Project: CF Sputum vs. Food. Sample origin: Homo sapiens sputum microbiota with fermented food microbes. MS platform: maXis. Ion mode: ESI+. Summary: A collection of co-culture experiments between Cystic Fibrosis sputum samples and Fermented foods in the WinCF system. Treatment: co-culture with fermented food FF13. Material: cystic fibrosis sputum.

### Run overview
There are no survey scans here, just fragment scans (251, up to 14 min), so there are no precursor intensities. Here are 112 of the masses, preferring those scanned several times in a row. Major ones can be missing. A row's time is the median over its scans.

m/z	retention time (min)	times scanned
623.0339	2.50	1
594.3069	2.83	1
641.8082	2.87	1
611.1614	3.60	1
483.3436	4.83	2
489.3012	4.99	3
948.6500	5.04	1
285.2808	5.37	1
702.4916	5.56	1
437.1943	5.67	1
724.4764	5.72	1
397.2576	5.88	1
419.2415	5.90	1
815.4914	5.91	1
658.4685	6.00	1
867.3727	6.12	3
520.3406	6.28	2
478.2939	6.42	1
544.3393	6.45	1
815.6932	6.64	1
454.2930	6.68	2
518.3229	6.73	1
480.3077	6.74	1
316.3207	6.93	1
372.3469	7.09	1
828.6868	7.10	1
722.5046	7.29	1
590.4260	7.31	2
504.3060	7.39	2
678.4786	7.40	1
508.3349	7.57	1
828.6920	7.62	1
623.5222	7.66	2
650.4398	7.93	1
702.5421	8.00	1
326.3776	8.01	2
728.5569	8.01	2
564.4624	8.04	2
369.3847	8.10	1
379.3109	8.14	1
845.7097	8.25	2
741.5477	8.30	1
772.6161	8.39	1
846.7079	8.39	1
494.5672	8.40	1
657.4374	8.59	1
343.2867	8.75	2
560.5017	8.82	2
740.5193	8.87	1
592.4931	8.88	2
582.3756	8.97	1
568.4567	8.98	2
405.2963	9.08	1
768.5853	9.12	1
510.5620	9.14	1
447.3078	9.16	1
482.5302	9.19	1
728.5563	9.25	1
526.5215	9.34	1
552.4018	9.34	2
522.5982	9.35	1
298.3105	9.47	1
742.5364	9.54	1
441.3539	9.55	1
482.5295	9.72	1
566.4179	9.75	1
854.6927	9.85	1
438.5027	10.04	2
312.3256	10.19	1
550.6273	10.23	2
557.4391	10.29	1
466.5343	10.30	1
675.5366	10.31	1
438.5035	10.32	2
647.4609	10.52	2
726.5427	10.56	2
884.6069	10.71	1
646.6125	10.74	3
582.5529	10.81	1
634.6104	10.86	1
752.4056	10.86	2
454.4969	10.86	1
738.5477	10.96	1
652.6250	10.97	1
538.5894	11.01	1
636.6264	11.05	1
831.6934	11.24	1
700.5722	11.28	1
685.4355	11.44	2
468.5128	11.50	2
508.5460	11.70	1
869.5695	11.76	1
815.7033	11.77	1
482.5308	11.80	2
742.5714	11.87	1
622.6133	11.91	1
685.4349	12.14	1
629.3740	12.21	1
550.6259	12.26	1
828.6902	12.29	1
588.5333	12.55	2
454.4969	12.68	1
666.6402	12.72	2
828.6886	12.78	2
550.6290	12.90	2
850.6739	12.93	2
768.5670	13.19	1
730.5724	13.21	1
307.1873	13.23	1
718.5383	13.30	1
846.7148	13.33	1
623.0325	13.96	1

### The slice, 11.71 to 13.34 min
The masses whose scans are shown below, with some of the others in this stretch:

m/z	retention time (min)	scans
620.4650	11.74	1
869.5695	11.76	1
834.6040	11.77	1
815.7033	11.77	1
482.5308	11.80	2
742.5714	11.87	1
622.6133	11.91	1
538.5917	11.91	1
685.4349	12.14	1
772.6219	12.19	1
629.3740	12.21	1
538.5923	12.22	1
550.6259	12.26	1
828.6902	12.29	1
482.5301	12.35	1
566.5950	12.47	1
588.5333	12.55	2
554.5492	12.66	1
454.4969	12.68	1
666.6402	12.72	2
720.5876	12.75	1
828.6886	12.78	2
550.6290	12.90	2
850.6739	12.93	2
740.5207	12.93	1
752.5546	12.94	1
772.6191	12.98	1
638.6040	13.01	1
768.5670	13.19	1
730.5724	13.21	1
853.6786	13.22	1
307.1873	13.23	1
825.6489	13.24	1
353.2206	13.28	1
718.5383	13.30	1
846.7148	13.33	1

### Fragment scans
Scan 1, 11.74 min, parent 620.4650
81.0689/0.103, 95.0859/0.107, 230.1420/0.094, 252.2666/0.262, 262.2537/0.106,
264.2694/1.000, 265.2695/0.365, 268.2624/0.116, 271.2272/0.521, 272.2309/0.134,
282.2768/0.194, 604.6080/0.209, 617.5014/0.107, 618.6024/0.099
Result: Ion formula probably C33H67NO7P+. Estimated probability 0.84.
Annotated peaks: m/z 95.0859 C7H11+; m/z 262.2537 C18H32N+; m/z 264.2694 C18H34N+; m/z 271.2272 C16H31O3+

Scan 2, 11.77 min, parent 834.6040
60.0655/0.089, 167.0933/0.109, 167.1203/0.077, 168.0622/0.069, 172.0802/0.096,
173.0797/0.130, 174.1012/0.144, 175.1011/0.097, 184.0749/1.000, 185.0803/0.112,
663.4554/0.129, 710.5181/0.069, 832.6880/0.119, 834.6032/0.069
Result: Fragments are those of a phosphatidylcholine. Mass fits PC 40:6, C48H84NO8P, as [M+H]+.

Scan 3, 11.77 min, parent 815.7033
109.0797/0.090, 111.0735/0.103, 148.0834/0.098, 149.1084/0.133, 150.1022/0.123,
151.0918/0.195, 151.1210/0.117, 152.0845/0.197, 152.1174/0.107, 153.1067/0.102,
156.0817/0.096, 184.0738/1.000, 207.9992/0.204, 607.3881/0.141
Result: Fragments are those of a sphingomyelin. Mass fits SM 42:1;O2, C47H95N2O6P, as [M+H]+.
Annotated peaks: m/z 156.0817 C11H10N+

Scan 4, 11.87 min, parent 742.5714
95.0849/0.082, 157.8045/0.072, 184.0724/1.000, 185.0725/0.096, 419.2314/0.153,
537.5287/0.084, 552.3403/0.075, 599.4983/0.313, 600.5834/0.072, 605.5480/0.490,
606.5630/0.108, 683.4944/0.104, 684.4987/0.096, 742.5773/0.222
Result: [M+H]+ of PC O-34:3, C42H80NO7P (rule-based lipid annotation).
Annotated peaks: m/z 95.0849 C7H11+; m/z 684.4987 C38H71NO7P+ (loss of C4H10); m/z 742.5773 precursor

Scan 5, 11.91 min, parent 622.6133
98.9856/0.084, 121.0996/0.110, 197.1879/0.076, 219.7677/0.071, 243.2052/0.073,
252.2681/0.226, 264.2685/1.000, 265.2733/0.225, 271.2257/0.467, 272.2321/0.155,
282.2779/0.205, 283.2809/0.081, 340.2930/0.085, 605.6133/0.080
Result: Lipid: Cer 18:1;O2/22:0 (C40H79NO3, [M+H]+). Double-bond positions are not determined.
Annotated peaks: m/z 252.2681 C17H34N+; m/z 264.2685 C18H34N+

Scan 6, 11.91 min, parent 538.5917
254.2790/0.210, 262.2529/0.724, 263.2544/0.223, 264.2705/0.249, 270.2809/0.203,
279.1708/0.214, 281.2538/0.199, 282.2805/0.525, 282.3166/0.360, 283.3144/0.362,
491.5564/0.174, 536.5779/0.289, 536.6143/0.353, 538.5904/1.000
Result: Ion formula probably C36H76NO+. Some main peaks are unassigned, so the spectrum may be mixed.

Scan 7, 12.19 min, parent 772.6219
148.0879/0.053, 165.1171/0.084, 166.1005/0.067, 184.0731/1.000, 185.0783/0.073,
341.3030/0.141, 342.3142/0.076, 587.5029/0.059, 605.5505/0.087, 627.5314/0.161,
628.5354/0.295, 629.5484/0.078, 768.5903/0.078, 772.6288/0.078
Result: [M+H]+ of PC O-36:2, C44H86NO7P (rule-based lipid annotation).
Annotated peaks: m/z 605.5505 C39H73O4+; m/z 629.5484 C41H73O4+; m/z 772.6288 precursor

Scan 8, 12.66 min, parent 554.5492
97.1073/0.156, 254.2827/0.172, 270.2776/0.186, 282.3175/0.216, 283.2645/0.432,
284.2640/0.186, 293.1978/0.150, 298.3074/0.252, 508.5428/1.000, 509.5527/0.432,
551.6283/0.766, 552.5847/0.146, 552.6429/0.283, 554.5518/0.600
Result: Neutral losses: CH2O2 to 508.5428. No formula scored well. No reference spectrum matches.

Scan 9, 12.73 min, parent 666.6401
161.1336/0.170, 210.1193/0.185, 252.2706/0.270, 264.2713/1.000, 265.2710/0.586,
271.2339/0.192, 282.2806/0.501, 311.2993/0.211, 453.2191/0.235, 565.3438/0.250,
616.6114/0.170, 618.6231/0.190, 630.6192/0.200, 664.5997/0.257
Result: Ion formula C42H84NO4+; adduct and structure open. Some main peaks are unassigned, so the spectrum may be mixed.

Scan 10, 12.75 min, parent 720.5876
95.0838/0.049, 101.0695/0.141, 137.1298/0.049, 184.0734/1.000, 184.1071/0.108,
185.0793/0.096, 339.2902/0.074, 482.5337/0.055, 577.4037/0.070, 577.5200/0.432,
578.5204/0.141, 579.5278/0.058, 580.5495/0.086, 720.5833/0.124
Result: [M+H]+ of PC O-32:0, C40H82NO7P (rule-based lipid annotation).
Annotated peaks: m/z 339.2902 C21H39O3+; m/z 577.5200 C37H69O4+; m/z 720.5833 precursor

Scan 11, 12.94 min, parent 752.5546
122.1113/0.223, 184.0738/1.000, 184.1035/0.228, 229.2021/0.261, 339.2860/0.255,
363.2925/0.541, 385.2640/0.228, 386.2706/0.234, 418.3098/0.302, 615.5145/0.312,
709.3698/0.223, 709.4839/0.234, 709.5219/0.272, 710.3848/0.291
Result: Formula only (level 4): ion C43H79NO7P+; adduct uncertain.
Annotated peaks: m/z 363.2925 C26H37N+•; m/z 386.2706 C24H36NO3+; m/z 418.3098 C22H45NO4P+

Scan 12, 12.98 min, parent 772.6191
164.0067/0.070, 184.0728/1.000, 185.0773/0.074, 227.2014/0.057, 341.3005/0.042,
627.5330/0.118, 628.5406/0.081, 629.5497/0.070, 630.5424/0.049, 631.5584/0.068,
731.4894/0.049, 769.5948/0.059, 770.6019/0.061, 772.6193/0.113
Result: Level 3: PC O-36:2 | C44H86NO7P | [M+H]+. Sum composition; the individual chains are not resolved.
Annotated peaks: m/z 227.2014 C14H27O2+; m/z 627.5330 C41H71O4+; m/z 628.5406 C37H75NO4P+; m/z 629.5497 C41H73O4+; m/z 772.6193 precursor

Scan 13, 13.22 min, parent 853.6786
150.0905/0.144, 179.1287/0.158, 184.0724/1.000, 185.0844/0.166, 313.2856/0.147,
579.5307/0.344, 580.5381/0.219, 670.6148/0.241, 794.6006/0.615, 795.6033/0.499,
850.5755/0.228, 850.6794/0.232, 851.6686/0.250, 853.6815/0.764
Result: Ion formula probably C49H94N2O7P+.

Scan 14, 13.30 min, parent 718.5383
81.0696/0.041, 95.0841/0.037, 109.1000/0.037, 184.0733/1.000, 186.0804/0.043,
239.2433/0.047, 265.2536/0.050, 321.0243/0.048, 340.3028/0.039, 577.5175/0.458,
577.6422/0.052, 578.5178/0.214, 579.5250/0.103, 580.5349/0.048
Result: Ion formula C39H77NO8P+; adduct and structure open. Estimated probability 1.00. Class: Glycerophospholipids.
Annotated peaks: m/z 81.0696 C6H9+; m/z 265.2536 C18H33O+; m/z 577.5175 C37H69O4+; m/z 578.5178 C36H68NO4+

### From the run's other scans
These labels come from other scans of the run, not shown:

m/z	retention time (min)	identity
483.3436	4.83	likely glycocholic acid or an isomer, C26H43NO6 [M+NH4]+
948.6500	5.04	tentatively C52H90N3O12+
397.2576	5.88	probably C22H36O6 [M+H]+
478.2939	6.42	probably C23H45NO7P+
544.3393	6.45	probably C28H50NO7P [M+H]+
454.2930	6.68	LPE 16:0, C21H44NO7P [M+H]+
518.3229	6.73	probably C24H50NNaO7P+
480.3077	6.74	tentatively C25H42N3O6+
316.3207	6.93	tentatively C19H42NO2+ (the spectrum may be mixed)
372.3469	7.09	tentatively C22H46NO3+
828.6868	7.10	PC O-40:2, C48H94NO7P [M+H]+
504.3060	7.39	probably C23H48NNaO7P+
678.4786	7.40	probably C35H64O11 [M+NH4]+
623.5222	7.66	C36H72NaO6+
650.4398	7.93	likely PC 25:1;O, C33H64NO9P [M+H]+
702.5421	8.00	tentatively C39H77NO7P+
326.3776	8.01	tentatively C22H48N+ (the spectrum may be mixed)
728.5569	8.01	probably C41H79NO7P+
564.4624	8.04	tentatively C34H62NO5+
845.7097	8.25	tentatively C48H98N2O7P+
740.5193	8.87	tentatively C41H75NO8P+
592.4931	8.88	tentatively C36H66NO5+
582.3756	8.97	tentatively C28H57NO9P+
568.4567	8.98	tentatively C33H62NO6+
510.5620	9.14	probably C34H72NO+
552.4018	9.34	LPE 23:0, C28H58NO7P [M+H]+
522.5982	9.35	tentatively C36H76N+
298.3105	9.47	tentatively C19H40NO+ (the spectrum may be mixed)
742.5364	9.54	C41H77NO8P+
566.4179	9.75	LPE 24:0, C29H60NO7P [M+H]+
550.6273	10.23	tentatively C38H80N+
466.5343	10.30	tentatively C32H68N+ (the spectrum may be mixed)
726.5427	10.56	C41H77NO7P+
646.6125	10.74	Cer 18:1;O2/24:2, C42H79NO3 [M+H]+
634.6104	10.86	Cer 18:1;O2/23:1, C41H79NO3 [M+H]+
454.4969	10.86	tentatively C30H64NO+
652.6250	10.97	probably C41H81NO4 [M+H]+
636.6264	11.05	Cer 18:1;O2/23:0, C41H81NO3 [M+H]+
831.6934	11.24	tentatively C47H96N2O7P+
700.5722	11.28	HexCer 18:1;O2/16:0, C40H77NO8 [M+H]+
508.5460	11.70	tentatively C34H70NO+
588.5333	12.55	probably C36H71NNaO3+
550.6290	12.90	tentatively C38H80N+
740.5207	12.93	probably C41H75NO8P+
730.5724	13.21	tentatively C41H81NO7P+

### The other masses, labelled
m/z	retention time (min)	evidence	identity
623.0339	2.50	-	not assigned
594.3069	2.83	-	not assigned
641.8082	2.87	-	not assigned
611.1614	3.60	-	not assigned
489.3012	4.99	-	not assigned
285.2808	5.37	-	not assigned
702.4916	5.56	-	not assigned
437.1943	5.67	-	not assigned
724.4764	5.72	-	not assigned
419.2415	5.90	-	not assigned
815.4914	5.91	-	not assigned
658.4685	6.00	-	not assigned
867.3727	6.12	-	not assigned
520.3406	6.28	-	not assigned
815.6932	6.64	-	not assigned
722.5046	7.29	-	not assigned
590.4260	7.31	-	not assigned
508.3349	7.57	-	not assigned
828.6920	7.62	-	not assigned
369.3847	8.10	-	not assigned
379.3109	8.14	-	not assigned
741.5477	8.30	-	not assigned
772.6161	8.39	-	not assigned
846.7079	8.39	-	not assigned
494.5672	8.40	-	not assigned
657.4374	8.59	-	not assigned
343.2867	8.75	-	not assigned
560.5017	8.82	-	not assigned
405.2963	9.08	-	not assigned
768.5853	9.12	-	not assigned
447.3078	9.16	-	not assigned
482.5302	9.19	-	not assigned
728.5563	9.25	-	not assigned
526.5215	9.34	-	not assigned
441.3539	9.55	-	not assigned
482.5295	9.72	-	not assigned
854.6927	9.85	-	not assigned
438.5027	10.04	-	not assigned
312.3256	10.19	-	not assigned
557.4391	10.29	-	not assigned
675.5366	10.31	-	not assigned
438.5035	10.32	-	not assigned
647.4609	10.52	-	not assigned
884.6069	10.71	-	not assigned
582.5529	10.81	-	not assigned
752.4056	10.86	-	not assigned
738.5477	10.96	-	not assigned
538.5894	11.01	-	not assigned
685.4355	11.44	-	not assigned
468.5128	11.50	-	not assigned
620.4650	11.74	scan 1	tentatively C33H67NO7P+
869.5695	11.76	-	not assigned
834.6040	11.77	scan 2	PC 40:6, C48H84NO8P [M+H]+
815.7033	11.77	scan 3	SM 42:1;O2, C47H95N2O6P [M+H]+
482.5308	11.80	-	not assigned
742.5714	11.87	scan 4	PC O-34:3, C42H80NO7P [M+H]+
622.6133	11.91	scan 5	Cer 18:1;O2/22:0, C40H79NO3 [M+H]+
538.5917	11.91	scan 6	tentatively C36H76NO+ (the spectrum may be mixed)
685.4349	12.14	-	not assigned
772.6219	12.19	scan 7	PC O-36:2, C44H86NO7P [M+H]+
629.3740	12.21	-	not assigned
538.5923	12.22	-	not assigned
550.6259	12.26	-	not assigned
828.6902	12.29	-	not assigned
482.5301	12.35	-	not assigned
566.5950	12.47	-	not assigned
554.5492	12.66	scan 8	not assigned
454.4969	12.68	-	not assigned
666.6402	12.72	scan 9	probably C42H84NO4+ (the spectrum may be mixed)
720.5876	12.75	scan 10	PC O-32:0, C40H82NO7P [M+H]+
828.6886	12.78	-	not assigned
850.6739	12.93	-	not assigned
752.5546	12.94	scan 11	C43H79NO7P+
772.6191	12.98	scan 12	PC O-36:2, C44H86NO7P [M+H]+
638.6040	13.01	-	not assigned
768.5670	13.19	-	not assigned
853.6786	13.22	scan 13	tentatively C49H94N2O7P+
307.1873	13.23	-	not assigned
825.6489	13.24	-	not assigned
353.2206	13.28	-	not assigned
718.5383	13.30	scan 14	C39H77NO8P+
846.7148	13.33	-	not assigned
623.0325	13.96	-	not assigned